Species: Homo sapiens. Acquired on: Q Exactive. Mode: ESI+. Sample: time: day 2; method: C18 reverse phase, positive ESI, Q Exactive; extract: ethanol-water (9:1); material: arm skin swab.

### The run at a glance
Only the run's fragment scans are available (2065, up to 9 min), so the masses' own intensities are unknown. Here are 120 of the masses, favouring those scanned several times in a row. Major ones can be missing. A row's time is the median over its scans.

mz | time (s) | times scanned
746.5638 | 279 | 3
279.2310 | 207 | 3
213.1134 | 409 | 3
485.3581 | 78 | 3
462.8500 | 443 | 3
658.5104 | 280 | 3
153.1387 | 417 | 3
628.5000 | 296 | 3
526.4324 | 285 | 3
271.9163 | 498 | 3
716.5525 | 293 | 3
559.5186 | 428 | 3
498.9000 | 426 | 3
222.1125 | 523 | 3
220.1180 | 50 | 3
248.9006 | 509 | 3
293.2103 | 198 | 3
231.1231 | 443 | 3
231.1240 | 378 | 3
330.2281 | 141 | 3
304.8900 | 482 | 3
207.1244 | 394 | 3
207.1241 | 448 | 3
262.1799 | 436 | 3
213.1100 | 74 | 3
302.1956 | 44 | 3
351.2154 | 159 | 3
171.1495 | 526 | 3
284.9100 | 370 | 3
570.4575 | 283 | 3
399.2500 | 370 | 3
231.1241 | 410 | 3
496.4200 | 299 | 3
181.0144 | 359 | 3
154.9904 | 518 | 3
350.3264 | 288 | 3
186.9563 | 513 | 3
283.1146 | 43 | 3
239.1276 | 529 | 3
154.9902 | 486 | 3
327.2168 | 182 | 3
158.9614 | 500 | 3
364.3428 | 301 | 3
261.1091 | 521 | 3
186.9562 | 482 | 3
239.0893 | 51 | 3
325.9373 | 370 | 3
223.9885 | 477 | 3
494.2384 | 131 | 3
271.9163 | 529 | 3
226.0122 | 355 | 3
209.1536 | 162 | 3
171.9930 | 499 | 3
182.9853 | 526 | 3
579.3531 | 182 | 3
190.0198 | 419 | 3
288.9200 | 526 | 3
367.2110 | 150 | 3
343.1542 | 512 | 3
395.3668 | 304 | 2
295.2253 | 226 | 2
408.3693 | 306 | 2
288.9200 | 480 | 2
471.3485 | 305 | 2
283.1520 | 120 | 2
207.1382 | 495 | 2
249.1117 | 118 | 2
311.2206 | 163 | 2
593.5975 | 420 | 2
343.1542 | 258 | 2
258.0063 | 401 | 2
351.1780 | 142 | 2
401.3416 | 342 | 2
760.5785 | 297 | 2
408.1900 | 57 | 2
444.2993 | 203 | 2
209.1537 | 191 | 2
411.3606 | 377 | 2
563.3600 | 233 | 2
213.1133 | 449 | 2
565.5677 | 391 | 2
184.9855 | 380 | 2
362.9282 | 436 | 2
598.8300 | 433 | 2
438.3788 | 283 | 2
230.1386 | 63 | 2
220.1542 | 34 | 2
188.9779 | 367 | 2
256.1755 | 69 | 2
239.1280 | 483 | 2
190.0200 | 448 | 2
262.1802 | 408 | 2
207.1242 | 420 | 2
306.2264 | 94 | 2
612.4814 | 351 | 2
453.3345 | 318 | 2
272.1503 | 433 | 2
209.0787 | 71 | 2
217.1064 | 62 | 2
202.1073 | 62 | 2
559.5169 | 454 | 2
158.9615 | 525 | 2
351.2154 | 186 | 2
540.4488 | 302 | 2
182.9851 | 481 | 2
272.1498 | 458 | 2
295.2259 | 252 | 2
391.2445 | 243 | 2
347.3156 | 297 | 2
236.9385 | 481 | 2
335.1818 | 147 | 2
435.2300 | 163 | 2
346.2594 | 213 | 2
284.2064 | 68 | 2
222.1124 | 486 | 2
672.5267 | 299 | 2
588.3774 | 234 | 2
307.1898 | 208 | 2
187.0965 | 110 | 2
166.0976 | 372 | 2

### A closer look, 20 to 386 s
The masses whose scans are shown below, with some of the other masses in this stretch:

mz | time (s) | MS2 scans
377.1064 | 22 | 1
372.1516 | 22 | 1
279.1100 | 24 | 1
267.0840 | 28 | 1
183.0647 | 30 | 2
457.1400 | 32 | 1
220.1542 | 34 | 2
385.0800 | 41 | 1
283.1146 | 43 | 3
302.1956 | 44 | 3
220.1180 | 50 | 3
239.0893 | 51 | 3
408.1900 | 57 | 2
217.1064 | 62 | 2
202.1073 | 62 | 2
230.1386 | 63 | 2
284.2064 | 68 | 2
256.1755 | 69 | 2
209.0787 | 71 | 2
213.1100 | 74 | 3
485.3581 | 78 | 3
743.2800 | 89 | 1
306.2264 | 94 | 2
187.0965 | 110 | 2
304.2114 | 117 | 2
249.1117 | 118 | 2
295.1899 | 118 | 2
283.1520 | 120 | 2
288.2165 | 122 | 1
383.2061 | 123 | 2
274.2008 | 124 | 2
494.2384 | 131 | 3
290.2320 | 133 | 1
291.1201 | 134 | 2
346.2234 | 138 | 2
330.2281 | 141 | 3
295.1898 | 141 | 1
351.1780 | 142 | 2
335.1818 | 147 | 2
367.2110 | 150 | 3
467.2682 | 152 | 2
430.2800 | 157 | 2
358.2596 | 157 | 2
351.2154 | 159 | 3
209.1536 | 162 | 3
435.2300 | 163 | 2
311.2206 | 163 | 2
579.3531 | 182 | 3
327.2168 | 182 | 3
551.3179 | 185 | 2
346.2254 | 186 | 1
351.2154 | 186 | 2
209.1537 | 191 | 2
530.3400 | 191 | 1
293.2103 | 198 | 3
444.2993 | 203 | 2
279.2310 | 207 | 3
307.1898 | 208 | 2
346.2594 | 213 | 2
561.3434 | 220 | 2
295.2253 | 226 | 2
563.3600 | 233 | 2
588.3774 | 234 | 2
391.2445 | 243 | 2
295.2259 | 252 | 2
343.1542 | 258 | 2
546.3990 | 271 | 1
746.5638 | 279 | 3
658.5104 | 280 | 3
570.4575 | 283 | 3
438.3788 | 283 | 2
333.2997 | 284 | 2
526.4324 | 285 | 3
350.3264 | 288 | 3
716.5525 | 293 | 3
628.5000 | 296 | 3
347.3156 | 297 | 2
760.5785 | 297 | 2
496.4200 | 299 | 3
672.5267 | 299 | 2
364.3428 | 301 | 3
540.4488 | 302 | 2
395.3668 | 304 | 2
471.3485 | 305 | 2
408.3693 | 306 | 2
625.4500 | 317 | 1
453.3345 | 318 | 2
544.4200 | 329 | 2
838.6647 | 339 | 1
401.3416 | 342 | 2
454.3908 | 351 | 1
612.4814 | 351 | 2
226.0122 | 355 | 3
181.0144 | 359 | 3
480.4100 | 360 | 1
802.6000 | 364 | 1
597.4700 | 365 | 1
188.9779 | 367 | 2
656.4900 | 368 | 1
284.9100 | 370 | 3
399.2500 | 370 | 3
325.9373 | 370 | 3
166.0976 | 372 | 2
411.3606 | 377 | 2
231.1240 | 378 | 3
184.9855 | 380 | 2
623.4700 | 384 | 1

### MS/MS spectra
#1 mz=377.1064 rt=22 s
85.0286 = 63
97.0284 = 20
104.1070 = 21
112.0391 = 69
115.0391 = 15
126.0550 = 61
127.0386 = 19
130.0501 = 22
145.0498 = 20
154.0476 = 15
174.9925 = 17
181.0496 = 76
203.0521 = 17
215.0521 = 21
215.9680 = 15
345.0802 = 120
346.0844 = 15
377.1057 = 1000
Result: C13H22NaO11+; most likely C13H22O11 as [M+Na]+. No structure assigned. This ion alone may not settle the call.
Assigned peaks:
377.1057 C13H22NaO11+ (precursor)
345.0802 C12H18NaO10+ (CH4O lost)
215.0521 C7H12NaO6+ (C6H10O5 lost)
203.0521 C6H12NaO6+ (C7H10O5 lost)
181.0496 C9H9O4+
145.0498 C6H9O4+
127.0386 C6H7O3+
115.0391 C5H7O3+
97.0284 C5H5O2+
85.0286 C4H5O2+

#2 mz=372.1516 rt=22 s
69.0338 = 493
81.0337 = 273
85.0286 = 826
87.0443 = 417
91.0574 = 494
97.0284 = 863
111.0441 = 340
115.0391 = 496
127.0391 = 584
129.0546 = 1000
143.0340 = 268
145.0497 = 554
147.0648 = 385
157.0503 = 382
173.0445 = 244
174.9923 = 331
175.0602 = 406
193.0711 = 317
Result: Appears at about the same time as scan 1, and together they fit one molecule, C13H22O11, as [M+Na]+ there and [M+NH4]+ here. The ion is then C13H26NO11+.
Assigned peaks:
193.0711 C7H13O6+ (C6H13NO5 lost)
175.0602 C7H11O5+ (C6H15NO6 lost)
173.0445 C7H9O5+
157.0503 C7H9O4+
147.0648 C6H11O4+
145.0497 C6H9O4+
143.0340 C6H7O4+
129.0546 C6H9O3+
127.0391 C6H7O3+
115.0391 C5H7O3+
111.0441 C6H7O2+
97.0284 C5H5O2+
87.0443 C4H7O2+
85.0286 C4H5O2+
81.0337 C5H5O+
69.0338 C4H5O+

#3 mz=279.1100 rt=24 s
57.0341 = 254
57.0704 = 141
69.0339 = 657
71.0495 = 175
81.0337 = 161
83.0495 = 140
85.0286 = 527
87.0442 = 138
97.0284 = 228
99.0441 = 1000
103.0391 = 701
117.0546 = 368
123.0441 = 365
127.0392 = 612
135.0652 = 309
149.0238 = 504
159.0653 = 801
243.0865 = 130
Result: Low-mass fragments fit 127.0392 C6H7O3+, 117.0546 C5H9O3+, 103.0391 C4H7O3+, 87.0442 C4H7O2+, 85.0286 C4H5O2+, 83.0495 C5H7O+, 81.0337 C5H5O+, 71.0495 C4H7O+, 69.0339 C4H5O+, 57.0704 C4H9+, 57.0341 C3H5O+.

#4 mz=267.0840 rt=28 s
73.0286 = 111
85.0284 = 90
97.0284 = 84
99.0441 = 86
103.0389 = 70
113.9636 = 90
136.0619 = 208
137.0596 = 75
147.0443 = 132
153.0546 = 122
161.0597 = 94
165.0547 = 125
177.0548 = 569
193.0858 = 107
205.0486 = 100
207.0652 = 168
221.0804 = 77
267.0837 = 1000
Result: Ion formula C11H16NaO6+; adduct and structure open. This ion alone may not settle the call.
Assigned peaks:
267.0837 C11H16NaO6+ (precursor)
207.0652 C11H11O4+
193.0858 C11H13O3+
177.0548 C10H9O3+
165.0547 C9H9O3+
161.0597 C10H9O2+
153.0546 C8H9O3+ (C3H7NaO3 lost)
147.0443 C9H7O2+
137.0596 C8H9O2+ (C3H7NaO4 lost)
103.0389 C4H7O3+ (C7H9NaO3 lost)
99.0441 C5H7O2+ (C6H9NaO4 lost)
97.0284 C5H5O2+ (C6H11NaO4 lost)
85.0284 C4H5O2+ (C7H11NaO4 lost)
73.0286 C3H5O2+ (C8H11NaO4 lost)

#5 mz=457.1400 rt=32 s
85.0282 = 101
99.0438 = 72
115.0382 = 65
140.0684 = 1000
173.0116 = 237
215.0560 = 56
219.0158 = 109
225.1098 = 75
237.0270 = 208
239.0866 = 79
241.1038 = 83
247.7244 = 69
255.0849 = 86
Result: Ranked ion formulas (unconfirmed): C21H26N2NaO6S+, score 0.10. Low-mass fragments fit 115.0382 C5H7O3+, 85.0282 C4H5O2+.

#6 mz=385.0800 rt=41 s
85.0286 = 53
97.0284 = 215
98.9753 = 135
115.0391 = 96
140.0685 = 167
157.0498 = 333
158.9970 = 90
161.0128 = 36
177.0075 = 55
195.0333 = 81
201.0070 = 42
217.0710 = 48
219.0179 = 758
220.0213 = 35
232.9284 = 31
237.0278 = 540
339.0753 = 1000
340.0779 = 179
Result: Ranked ion formulas (unconfirmed): C14H17N4O7S+, score 0.09. Precursor loses CH2O2 to 339.0753. Low-mass fragments fit 115.0391 C5H7O3+, 85.0286 C4H5O2+.

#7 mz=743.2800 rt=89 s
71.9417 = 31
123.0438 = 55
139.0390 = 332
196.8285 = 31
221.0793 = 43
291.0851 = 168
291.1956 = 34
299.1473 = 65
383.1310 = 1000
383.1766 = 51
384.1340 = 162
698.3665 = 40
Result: Ranked ion formulas (unconfirmed): C43H44NaO10+, score 0.20.

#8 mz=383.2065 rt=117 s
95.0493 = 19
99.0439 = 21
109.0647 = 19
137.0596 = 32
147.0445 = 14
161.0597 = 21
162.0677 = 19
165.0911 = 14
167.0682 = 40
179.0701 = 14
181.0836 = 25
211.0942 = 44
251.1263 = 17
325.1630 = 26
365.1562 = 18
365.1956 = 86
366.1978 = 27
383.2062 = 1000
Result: Ranked ion formulas (unconfirmed): C21H27N4O3+, score 0.08. Precursor loses H2O to 365.1956. Low-mass fragments fit 95.0493 C6H7O+.

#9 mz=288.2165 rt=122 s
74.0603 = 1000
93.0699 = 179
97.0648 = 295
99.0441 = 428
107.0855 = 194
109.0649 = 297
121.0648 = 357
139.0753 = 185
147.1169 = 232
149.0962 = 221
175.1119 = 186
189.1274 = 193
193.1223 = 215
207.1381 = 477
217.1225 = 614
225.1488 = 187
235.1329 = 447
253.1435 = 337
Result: Best ion formula, uncertain: C15H30NO4+. A better scan would help confirm this.
Assigned peaks:
225.1488 C13H21O3+
207.1381 C13H19O2+
193.1223 C12H17O2+
189.1274 C13H17O+
175.1119 C12H15O+
149.0962 C10H13O+
147.1169 C11H15+
139.0753 C8H11O2+
121.0648 C8H9O+
109.0649 C7H9O+
107.0855 C8H11+
99.0441 C5H7O2+ (C10H23NO2 lost)
97.0648 C6H9O+ (C9H21NO3 lost)
93.0699 C7H9+

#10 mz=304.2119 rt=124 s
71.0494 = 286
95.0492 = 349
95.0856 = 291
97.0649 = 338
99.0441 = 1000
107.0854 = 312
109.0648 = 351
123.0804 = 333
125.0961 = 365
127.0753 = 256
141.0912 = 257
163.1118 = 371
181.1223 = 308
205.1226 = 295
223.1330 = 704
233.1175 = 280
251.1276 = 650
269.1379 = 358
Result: C15H30NO5+; most likely C15H26O5 as [M+NH4]+. No structure assigned. This ion alone may not settle the call.
Assigned peaks:
223.1330 C13H19O3+
205.1226 C13H17O2+
163.1118 C11H15O+
141.0912 C8H13O2+ (C7H17NO3 lost)
127.0753 C7H11O2+ (C8H19NO3 lost)
125.0961 C8H13O+ (C7H17NO4 lost)
123.0804 C8H11O+
109.0648 C7H9O+
107.0854 C8H11+
99.0441 C5H7O2+
97.0649 C6H9O+
95.0856 C7H11+
95.0492 C6H7O+
71.0494 C4H7O+

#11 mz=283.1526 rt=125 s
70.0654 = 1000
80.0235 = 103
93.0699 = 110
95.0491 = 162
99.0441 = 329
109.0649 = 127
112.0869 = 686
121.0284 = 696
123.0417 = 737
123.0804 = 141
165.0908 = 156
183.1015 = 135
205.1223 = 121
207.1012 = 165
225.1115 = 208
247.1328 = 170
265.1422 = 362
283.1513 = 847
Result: Precursor loses H2O to 265.1422, 2 H2O to 247.1328. Low-mass fragments fit 93.0699 C7H9+, 80.0235 C3H2N3+, 70.0654 C4H8N+.

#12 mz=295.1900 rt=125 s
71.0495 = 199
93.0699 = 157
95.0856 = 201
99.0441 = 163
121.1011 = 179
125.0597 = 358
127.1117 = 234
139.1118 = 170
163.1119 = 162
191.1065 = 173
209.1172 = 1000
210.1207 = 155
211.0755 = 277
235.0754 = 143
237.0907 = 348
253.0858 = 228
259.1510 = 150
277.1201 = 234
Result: Best ion formula, uncertain: C17H27O4+.
Assigned peaks:
209.1172 C12H17O3+ (C5H10O lost)
191.1065 C12H15O2+ (C5H12O2 lost)
163.1119 C11H15O+ (C6H12O3 lost)
139.1118 C9H15O+ (C8H12O3 lost)
127.1117 C8H15O+ (C9H12O3 lost)
125.0597 C7H9O2+ (C10H18O2 lost)
99.0441 C5H7O2+ (C12H20O2 lost)
95.0856 C7H11+
93.0699 C7H9+
71.0495 C4H7O+

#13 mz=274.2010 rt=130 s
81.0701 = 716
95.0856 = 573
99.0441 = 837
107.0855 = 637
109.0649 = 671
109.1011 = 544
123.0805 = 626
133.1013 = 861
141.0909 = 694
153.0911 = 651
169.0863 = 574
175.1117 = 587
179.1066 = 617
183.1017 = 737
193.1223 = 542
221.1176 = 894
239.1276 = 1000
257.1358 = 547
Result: Best ion formula, uncertain: C14H28NO4+. A better scan would help confirm this.
Assigned peaks:
193.1223 C12H17O2+
179.1066 C11H15O2+
175.1117 C12H15O+
141.0909 C8H13O2+ (C6H15NO2 lost)
133.1013 C10H13+
123.0805 C8H11O+
109.1011 C8H13+ (C6H15NO4 lost)
109.0649 C7H9O+
107.0855 C8H11+
99.0441 C5H7O2+ (C9H21NO2 lost)
95.0856 C7H11+ (C7H17NO4 lost)
81.0701 C6H9+ (C8H19NO4 lost)

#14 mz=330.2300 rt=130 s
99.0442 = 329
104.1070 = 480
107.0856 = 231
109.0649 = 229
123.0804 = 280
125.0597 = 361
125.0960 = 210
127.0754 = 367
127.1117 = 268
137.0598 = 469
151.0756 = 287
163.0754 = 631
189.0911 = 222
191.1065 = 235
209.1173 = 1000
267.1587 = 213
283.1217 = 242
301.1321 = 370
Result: Low-mass fragments fit 109.0649 C7H9O+, 107.0856 C8H11+, 104.1070 C5H14NO+.

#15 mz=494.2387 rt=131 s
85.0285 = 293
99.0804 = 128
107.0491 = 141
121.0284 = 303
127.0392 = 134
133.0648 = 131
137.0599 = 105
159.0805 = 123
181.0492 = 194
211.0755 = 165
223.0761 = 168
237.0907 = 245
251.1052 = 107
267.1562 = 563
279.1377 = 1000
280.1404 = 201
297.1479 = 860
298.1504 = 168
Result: C25H36NO9+; most likely C25H32O9 as [M+NH4]+. No structure assigned.
Assigned peaks:
297.1479 C19H21O3+ (C6H15NO6 lost)
237.0907 C16H13O2+
223.0761 C15H11O2+
211.0755 C14H11O2+
181.0492 C9H9O4+
159.0805 C11H11O+
137.0599 C8H9O2+
133.0648 C9H9O+
127.0392 C6H7O3+
121.0284 C7H5O2+
107.0491 C7H7O+
99.0804 C6H11O+
85.0285 C4H5O2+

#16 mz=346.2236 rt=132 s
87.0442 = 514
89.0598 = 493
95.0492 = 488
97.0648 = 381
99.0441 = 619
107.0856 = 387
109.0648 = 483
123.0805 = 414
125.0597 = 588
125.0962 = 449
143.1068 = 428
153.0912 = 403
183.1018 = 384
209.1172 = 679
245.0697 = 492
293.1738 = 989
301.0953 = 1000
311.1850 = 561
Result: C17H32NO6+; most likely C17H28O6 as [M+NH4]+. No structure assigned.
Assigned peaks:
311.1850 C17H27O5+ (H2O + NH3 lost)
293.1738 C17H25O4+ (2 H2O + NH3 lost)
183.1018 C10H15O3+ (C7H17NO3 lost)
153.0912 C9H13O2+ (C8H19NO4 lost)
143.1068 C8H15O2+
125.0962 C8H13O+
125.0597 C7H9O2+
123.0805 C8H11O+
109.0648 C7H9O+
107.0856 C8H11+
99.0441 C5H7O2+
97.0648 C6H9O+
95.0492 C6H7O+
89.0598 C4H9O2+
87.0442 C4H7O2+

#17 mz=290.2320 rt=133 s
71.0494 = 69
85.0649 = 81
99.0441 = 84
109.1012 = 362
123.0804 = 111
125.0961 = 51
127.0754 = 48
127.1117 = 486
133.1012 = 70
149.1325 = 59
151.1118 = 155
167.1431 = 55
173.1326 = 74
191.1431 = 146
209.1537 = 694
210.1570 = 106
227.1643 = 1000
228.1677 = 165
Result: C15H32NO4+; most likely C15H28O4 as [M+NH4]+. No structure assigned.
Assigned peaks:
227.1643 C13H23O3+
209.1537 C13H21O2+
191.1431 C13H19O+
173.1326 C13H17+
151.1118 C10H15O+
149.1325 C11H17+
133.1012 C10H13+
127.1117 C8H15O+ (C7H17NO3 lost)
127.0754 C7H11O2+
125.0961 C8H13O+
123.0804 C8H11O+
109.1012 C8H13+
99.0441 C5H7O2+
85.0649 C5H9O+
71.0494 C4H7O+

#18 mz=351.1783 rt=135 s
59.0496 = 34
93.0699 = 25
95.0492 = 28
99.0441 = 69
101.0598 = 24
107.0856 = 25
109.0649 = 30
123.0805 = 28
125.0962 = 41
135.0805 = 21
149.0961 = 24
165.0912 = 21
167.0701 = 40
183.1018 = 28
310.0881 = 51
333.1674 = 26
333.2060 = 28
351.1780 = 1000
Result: Comes out with scan 16, and together they fit one molecule, C17H28O6, as [M+NH4]+ there and [M+Na]+ here. The ion is then C17H28NaO6+.
Assigned peaks:
351.1780 C17H28NaO6+ (precursor)
333.1674 C17H26NaO5+ (H2O lost)
183.1018 C10H15O3+ (C7H13NaO3 lost)
167.0701 C9H11O3+ (C8H17NaO3 lost)
165.0912 C10H13O2+ (C7H15NaO4 lost)
149.0961 C10H13O+
135.0805 C9H11O+
125.0962 C8H13O+
123.0805 C8H11O+
109.0649 C7H9O+
107.0856 C8H11+
101.0598 C5H9O2+
99.0441 C5H7O2+
95.0492 C6H7O+
93.0699 C7H9+
59.0496 C3H7O+

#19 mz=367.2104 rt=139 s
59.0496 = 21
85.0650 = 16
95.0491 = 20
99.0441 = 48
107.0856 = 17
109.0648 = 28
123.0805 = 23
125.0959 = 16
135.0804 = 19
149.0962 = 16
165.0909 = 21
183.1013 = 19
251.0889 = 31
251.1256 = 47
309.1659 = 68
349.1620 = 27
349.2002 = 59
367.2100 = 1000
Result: Tentatively the lipid FA 18:2;O4 (C18H32O6, [M+Na]+).
Assigned peaks:
367.2100 C18H32NaO6+ (precursor)
349.2002 C18H30NaO5+ (H2O lost)
309.1659 C15H26NaO5+ (C3H6O lost)
251.1256 C12H20NaO4+ (C6H12O2 lost)
251.0889 C11H16NaO5+ (C7H16O lost)
183.1013 C10H15O3+ (C8H17NaO3 lost)
165.0909 C10H13O2+
149.0962 C10H13O+
135.0804 C9H11O+
125.0959 C8H13O+
123.0805 C8H11O+
109.0648 C7H9O+
107.0856 C8H11+
99.0441 C5H7O2+
95.0491 C6H7O+
85.0650 C5H9O+
59.0496 C3H7O+

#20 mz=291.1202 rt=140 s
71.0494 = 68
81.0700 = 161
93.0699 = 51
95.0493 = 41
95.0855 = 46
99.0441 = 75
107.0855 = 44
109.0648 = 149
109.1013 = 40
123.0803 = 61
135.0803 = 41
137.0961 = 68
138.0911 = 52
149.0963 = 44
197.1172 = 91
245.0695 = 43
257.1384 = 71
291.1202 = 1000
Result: C14H20NaO5+; most likely C14H20O5 as [M+Na]+. No structure assigned. A better scan would help confirm this.
Assigned peaks:
291.1202 C14H20NaO5+ (precursor)
197.1172 C11H17O3+ (C3H3NaO2 lost)
149.0963 C10H13O+ (C4H7NaO4 lost)
137.0961 C9H13O+ (C5H7NaO4 lost)
135.0803 C9H11O+ (C5H9NaO4 lost)
123.0803 C8H11O+ (C6H9NaO4 lost)
109.1013 C8H13+ (C6H7NaO5 lost)
109.0648 C7H9O+ (C7H11NaO4 lost)
107.0855 C8H11+ (C6H9NaO5 lost)
99.0441 C5H7O2+ (C9H13NaO3 lost)
95.0855 C7H11+ (C7H9NaO5 lost)
95.0493 C6H7O+ (C8H13NaO4 lost)
93.0699 C7H9+ (C7H11NaO5 lost)
81.0700 C6H9+
71.0494 C4H7O+

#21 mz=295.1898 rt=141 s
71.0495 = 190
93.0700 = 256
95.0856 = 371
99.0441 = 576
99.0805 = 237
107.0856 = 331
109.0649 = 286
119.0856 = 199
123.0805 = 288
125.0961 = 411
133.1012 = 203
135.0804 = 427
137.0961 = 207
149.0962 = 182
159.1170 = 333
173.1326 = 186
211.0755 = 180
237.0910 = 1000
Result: C17H27O4+; most likely C17H26O4 as [M+H]+. No structure assigned.
Assigned peaks:
173.1326 C13H17+ (C4H10O4 lost)
159.1170 C12H15+ (C5H12O4 lost)
149.0962 C10H13O+ (C7H14O3 lost)
137.0961 C9H13O+ (C8H14O3 lost)
135.0804 C9H11O+ (C8H16O3 lost)
133.1012 C10H13+ (C7H14O4 lost)
125.0961 C8H13O+ (C9H14O3 lost)
123.0805 C8H11O+ (C9H16O3 lost)
119.0856 C9H11+ (C8H16O4 lost)
109.0649 C7H9O+ (C10H18O3 lost)
107.0856 C8H11+ (C9H16O4 lost)
99.0805 C6H11O+ (C11H16O3 lost)
99.0441 C5H7O2+ (C12H20O2 lost)
95.0856 C7H11+
93.0700 C7H9+
71.0495 C4H7O+

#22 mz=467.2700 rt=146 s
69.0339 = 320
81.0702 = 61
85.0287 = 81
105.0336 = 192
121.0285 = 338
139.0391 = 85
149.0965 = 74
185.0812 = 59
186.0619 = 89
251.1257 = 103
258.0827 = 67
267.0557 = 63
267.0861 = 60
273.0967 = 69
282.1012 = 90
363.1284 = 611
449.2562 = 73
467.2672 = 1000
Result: Low-mass fragments fit 149.0965 C10H13O+, 85.0287 C4H5O2+, 81.0702 C6H9+, 69.0339 C4H5O+.

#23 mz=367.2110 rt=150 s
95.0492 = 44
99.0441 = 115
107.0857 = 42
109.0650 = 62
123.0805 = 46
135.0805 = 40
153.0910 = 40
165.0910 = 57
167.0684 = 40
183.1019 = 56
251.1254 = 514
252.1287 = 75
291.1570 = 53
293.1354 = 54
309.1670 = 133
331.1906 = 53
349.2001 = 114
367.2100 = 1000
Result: Reads as magnesium adduct ion (MgC16H36O5Cl+).

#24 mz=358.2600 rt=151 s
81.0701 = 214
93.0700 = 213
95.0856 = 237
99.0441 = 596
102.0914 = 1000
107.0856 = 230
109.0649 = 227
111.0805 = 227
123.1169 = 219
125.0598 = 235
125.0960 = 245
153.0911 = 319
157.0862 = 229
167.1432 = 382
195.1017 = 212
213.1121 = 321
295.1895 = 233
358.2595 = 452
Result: Best ion formula, uncertain: C19H36NO5+.
Assigned peaks:
358.2595 C19H36NO5+ (precursor)
295.1895 C17H27O4+
213.1121 C11H17O4+ (C8H19NO lost)
195.1017 C11H15O3+
167.1432 C11H19O+ (C8H17NO4 lost)
157.0862 C8H13O3+
153.0911 C9H13O2+
125.0960 C8H13O+
125.0598 C7H9O2+
123.1169 C9H15+
111.0805 C7H11O+
109.0649 C7H9O+
107.0856 C8H11+
102.0914 C5H12NO+
99.0441 C5H7O2+
95.0856 C7H11+
93.0700 C7H9+
81.0701 C6H9+

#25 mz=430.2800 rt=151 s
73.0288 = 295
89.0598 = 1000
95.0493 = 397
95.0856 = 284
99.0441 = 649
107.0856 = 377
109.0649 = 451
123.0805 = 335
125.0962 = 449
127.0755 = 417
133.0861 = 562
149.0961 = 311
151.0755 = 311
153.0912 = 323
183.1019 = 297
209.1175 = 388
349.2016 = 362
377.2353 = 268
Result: Best ion formula, uncertain: C22H40NO7+. A better scan would help confirm this.
Assigned peaks:
349.2016 C20H29O5+
209.1175 C12H17O3+
183.1019 C10H15O3+
153.0912 C9H13O2+
151.0755 C9H11O2+
149.0961 C10H13O+
133.0861 C6H13O3+
127.0755 C7H11O2+
125.0962 C8H13O+
123.0805 C8H11O+
109.0649 C7H9O+
107.0856 C8H11+
99.0441 C5H7O2+
95.0856 C7H11+
95.0493 C6H7O+
89.0598 C4H9O2+
73.0288 C3H5O2+

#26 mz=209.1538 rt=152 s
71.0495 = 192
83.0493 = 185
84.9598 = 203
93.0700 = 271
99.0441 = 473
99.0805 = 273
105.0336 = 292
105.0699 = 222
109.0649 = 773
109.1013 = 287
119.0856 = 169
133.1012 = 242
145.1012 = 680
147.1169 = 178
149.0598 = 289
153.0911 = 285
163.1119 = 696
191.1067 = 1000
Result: C13H21O2+; most likely C13H20O2 as [M+H]+. No structure assigned.
Assigned peaks:
163.1119 C11H15O+ (C2H6O lost)
153.0911 C9H13O2+ (C4H8 lost)
147.1169 C11H15+ (C2H6O2 lost)
145.1012 C11H13+
133.1012 C10H13+ (C3H8O2 lost)
119.0856 C9H11+ (C4H10O2 lost)
109.1013 C8H13+ (C5H8O2 lost)
109.0649 C7H9O+ (C6H12O lost)
105.0699 C8H9+ (C5H12O2 lost)
105.0336 C7H5O+
99.0805 C6H11O+ (C7H10O lost)
99.0441 C5H7O2+ (C8H14 lost)
93.0700 C7H9+ (C6H12O2 lost)
83.0493 C5H7O+ (C8H14O lost)
71.0495 C4H7O+ (C9H14O lost)

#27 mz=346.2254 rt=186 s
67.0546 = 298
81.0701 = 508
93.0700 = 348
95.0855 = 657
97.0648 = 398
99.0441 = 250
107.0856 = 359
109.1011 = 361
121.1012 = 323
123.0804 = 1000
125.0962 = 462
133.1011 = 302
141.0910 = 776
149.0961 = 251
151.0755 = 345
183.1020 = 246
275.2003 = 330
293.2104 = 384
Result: Low-mass fragments fit 133.1011 C10H13+, 109.1011 C8H13+, 107.0856 C8H11+, 95.0855 C7H11+, 93.0700 C7H9+, 81.0701 C6H9+, 67.0546 C5H7+.

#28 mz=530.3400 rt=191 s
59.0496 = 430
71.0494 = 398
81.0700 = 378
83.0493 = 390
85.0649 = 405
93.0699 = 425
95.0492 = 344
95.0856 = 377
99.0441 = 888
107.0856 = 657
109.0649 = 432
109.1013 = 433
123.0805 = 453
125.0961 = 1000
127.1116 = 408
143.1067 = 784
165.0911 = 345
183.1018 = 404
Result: Ranked ion formulas (unconfirmed): C31H49NO4P+, score 0.11. Low-mass fragments fit 109.1013 C8H13+, 107.0856 C8H11+, 95.0856 C7H11+, 93.0699 C7H9+, 85.0649 C5H9O+, 83.0493 C5H7O+, 81.0700 C6H9+, 71.0494 C4H7O+, 59.0496 C3H7O+.

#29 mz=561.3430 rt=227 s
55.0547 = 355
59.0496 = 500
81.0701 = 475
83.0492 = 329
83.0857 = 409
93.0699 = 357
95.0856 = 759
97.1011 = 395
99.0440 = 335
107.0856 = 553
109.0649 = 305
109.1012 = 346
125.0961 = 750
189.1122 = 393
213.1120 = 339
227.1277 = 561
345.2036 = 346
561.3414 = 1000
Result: Best ion formula, uncertain: C30H50NaO8+. This ion alone may not settle the call.
Assigned peaks:
561.3414 C30H50NaO8+ (precursor)
345.2036 C19H30NaO4+
227.1277 C12H19O4+
213.1120 C11H17O4+
189.1122 C9H17O4+
125.0961 C8H13O+
109.1012 C8H13+
109.0649 C7H9O+
107.0856 C8H11+
99.0440 C5H7O2+
97.1011 C7H13+
95.0856 C7H11+
93.0699 C7H9+
83.0857 C6H11+
83.0492 C5H7O+
81.0701 C6H9+
59.0496 C3H7O+
55.0547 C4H7+

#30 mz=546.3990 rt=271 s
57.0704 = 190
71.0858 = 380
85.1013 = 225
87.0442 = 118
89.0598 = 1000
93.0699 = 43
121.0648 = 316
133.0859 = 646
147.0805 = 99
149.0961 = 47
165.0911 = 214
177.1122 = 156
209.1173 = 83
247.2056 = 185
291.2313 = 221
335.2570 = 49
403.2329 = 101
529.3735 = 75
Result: [M+NH4]+ of C29H52O8; a weak lead is CCCCCCCCCc1ccc(OCCOCCOCCOCCOCCOCCOCCO)cc1 or something close to it. Class: Benzene and substituted derivatives.
Assigned peaks:
529.3735 C29H53O8+ (NH3 lost)
403.2329 C20H35O8+ (C9H21N lost)
291.2313 C19H31O2+
247.2056 C17H27O+
209.1173 C12H17O3+
165.0911 C10H13O2+
149.0961 C10H13O+
147.0805 C10H11O+
121.0648 C8H9O+
93.0699 C7H9+
87.0442 C4H7O2+
85.1013 C6H13+
71.0858 C5H11+
57.0704 C4H9+
Ranked candidates for C29H52O8 [M+NH4]+:
CCCCCCCCCc1ccc(OCCOCCOCCOCCOCCOCCOCCO)cc1 22%
CCCCCCC(C)(C)c1ccc(OCCOCCOCCOCCOCCOCCOCCO)cc1 18%
other 60%

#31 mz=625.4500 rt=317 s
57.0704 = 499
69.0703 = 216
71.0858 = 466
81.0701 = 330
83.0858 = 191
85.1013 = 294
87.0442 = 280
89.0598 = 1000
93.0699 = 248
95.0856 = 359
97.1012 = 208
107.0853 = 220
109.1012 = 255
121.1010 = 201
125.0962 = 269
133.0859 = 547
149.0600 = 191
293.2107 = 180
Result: Best ion formula, uncertain: C32H65O11+. This ion alone may not settle the call.
Assigned peaks:
293.2107 C18H29O3+
149.0600 C9H9O2+
133.0859 C6H13O3+
125.0962 C8H13O+
109.1012 C8H13+
107.0853 C8H11+
97.1012 C7H13+
95.0856 C7H11+
93.0699 C7H9+
89.0598 C4H9O2+
87.0442 C4H7O2+
85.1013 C6H13+
83.0858 C6H11+
81.0701 C6H9+
71.0858 C5H11+
69.0703 C5H9+
57.0704 C4H9+

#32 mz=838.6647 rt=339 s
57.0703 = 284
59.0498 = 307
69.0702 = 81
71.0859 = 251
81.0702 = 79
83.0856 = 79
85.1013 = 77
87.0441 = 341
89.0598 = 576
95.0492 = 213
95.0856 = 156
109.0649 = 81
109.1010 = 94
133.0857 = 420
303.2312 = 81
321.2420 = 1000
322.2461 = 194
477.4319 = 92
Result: Low-mass fragments fit 109.1010 C8H13+, 109.0649 C7H9O+, 95.0856 C7H11+, 89.0598 C4H9O2+, 87.0441 C4H7O2+, 85.1013 C6H13+, 83.0856 C6H11+, 81.0702 C6H9+, 71.0859 C5H11+, 69.0702 C5H9+, 59.0498 C3H7O+, 57.0703 C4H9+.

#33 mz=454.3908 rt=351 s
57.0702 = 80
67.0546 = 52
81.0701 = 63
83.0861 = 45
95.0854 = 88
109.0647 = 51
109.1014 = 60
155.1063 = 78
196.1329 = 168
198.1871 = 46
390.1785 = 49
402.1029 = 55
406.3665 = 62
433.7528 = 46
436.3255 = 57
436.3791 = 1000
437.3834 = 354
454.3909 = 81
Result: Best ion formula, uncertain: C27H52NO4+. A better scan would help confirm this.
Assigned peaks:
454.3909 C27H52NO4+ (precursor)
436.3791 C27H50NO3+ (H2O lost)
406.3665 C26H48NO2+ (CH4O2 lost)
196.1329 C11H18NO2+
155.1063 C9H15O2+
109.1014 C8H13+
109.0647 C7H9O+
95.0854 C7H11+
83.0861 C6H11+
81.0701 C6H9+
67.0546 C5H7+
57.0702 C4H9+

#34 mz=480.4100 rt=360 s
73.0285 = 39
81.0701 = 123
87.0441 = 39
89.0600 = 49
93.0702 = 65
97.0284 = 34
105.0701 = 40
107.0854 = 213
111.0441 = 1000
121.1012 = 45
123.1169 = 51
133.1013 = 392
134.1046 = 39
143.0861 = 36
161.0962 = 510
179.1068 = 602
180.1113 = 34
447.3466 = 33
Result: Low-mass fragments fit 133.1013 C10H13+, 123.1169 C9H15+, 107.0854 C8H11+, 93.0702 C7H9+, 81.0701 C6H9+.

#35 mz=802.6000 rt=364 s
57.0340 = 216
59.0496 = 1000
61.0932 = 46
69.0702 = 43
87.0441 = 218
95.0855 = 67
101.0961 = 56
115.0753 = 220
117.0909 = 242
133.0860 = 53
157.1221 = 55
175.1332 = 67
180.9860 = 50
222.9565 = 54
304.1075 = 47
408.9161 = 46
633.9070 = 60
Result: Low-mass fragments fit 95.0855 C7H11+, 87.0441 C4H7O2+, 59.0496 C3H7O+, 57.0340 C3H5O+.

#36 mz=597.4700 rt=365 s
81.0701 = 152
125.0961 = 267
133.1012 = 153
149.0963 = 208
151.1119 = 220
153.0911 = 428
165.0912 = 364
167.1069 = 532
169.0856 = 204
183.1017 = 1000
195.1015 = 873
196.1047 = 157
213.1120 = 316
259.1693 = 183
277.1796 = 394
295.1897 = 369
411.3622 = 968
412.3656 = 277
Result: Low-mass fragments fit 151.1119 C10H15O+, 149.0963 C10H13O+, 133.1012 C10H13+, 81.0701 C6H9+.

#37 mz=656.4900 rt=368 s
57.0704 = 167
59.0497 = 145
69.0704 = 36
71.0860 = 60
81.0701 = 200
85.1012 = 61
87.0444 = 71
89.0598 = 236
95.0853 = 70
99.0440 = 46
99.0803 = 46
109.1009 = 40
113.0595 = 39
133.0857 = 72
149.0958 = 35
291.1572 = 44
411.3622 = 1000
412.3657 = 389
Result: Low-mass fragments fit 95.0853 C7H11+, 89.0598 C4H9O2+, 87.0444 C4H7O2+, 85.1012 C6H13+, 81.0701 C6H9+, 71.0860 C5H11+, 59.0497 C3H7O+, 57.0704 C4H9+.

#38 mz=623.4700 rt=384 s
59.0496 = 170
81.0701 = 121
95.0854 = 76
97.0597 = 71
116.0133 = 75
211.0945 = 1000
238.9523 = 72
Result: Low-mass fragments fit 95.0854 C7H11+, 81.0701 C6H9+, 59.0496 C3H7O+.

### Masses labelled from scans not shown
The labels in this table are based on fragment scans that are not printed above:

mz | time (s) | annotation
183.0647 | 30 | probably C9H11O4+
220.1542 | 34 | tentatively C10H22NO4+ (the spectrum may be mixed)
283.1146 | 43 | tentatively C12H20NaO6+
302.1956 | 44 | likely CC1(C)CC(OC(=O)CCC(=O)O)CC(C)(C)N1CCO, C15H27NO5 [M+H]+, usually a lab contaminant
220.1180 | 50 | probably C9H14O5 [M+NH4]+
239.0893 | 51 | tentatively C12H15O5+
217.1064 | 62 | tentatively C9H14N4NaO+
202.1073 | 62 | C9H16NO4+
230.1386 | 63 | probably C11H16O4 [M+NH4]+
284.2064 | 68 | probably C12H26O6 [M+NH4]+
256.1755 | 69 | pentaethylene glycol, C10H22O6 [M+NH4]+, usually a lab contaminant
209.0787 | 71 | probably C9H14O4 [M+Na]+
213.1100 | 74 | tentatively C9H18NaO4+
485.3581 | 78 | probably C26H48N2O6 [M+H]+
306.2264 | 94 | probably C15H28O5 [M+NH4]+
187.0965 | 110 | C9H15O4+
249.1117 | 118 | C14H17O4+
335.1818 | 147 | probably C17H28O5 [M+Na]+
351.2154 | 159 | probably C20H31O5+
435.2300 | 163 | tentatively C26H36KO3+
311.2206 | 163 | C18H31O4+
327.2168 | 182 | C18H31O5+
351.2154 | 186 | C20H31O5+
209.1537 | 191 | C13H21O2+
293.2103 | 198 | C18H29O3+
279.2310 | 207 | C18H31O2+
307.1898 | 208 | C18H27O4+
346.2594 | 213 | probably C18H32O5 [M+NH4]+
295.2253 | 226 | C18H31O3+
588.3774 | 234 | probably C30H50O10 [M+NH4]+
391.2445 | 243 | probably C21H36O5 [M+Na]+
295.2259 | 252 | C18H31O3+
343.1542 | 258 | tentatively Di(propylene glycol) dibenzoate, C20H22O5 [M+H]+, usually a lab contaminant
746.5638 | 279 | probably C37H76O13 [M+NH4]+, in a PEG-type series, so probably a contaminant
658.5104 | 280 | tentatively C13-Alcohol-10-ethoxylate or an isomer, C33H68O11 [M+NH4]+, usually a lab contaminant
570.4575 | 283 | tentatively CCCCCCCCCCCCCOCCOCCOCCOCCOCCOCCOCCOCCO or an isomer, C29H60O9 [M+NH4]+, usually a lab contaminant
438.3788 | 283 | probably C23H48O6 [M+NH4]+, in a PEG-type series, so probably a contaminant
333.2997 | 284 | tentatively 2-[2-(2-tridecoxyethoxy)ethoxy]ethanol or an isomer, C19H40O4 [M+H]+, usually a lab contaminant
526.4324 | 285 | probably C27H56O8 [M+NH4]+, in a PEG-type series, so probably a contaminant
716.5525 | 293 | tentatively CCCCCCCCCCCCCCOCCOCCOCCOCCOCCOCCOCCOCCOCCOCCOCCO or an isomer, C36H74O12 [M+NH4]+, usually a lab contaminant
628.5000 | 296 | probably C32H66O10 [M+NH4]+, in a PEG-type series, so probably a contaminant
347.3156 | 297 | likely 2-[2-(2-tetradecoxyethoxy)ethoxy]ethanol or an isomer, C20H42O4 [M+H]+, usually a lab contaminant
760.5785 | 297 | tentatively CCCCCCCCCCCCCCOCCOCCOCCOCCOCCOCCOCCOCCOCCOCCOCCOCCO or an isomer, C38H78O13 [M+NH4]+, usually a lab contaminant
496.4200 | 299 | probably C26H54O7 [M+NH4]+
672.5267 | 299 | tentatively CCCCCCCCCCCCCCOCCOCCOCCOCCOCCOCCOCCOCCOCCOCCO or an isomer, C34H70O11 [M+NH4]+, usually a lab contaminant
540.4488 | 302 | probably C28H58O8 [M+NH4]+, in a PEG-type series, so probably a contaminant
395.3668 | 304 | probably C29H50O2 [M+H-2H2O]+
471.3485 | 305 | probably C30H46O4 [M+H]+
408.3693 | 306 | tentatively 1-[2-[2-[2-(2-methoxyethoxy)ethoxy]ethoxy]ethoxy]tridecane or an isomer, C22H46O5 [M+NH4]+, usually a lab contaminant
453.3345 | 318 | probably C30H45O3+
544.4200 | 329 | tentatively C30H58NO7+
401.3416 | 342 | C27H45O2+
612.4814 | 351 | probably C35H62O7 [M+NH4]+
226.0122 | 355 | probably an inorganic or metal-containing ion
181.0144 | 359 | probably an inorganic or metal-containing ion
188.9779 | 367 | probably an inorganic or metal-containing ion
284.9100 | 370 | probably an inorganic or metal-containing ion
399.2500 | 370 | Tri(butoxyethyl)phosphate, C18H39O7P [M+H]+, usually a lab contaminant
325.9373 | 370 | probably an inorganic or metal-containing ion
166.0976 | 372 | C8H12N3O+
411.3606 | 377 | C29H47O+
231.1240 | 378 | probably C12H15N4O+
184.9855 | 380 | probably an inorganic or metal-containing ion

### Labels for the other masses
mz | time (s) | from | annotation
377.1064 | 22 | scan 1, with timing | probably [M+Na]+ of the molecule that gives 372.1516 (C13H22O11)
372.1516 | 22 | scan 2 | probably C13H22O11 [M+NH4]+
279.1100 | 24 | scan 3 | unknown
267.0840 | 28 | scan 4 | probably C11H16NaO6+
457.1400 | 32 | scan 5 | unknown
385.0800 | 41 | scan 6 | unknown
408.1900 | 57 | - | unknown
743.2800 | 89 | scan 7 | unknown
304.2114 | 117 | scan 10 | probably C15H26O5 [M+NH4]+
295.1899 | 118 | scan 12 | tentatively C17H27O4+
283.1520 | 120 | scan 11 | unknown
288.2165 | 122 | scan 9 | tentatively C15H30NO4+
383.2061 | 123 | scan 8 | unknown
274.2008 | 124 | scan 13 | tentatively C14H28NO4+
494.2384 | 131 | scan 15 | probably C25H32O9 [M+NH4]+
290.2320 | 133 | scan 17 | probably C15H28O4 [M+NH4]+
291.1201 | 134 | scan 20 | probably C14H20O5 [M+Na]+
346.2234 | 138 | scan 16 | probably C17H28O6 [M+NH4]+
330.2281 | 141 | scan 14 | unknown
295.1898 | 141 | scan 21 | probably C17H26O4 [M+H]+
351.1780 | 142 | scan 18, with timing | probably [M+Na]+ of the molecule that gives 346.2234 (C17H28O6)
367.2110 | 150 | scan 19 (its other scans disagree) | tentatively FA 18:2;O4, C18H32O6 [M+Na]+
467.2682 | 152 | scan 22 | unknown
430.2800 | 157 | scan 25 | tentatively C22H40NO7+
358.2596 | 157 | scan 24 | tentatively C19H36NO5+
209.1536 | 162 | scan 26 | probably C13H20O2 [M+H]+
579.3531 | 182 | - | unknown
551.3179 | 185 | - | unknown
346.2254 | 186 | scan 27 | unknown
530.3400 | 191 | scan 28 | unknown
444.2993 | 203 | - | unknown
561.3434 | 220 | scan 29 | tentatively C30H50NaO8+
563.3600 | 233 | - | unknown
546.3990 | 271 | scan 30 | tentatively CCCCCCCCCc1ccc(OCCOCCOCCOCCOCCOCCOCCO)cc1 or an isomer, C29H52O8 [M+NH4]+, usually a lab contaminant
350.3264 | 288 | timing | probably [M+NH4]+ of the molecule that gives 333.2997 (tentatively 2-[2-(2-tridecoxyethoxy)ethoxy]ethanol or an isomer), usually a lab contaminant
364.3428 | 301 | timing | probably [M+NH4]+ of the molecule that gives 347.3156 (likely 2-[2-(2-tetradecoxyethoxy)ethoxy]ethanol or an isomer), usually a lab contaminant
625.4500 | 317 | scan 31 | tentatively C32H65O11+
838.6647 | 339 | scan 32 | unknown
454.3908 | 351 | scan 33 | tentatively C27H52NO4+
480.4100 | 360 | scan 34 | unknown
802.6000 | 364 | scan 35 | unknown
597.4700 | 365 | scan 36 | unknown
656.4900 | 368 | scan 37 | unknown
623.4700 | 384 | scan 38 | unknown

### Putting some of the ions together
- At 22 s, 2 masses probably come from one molecule, C13H22O11: 372.1516 [M+NH4]+ and 377.1064 [M+Na]+.
- At 138 s, 2 masses probably come from one molecule, C17H28O6: 346.2234 [M+NH4]+ and 351.1780 [M+Na]+.
- At 284 s, 2 masses probably come from one molecule, tentatively 2-[2-(2-tridecoxyethoxy)ethoxy]ethanol or an isomer (C19H40O4), usually a lab contaminant: 333.2997 [M+H]+ and 350.3264 [M+NH4]+.
- At 297 s, 2 masses probably come from one molecule, likely 2-[2-(2-tetradecoxyethoxy)ethoxy]ethanol or an isomer (C20H42O4), usually a lab contaminant: 347.3156 [M+H]+ and 364.3428 [M+NH4]+.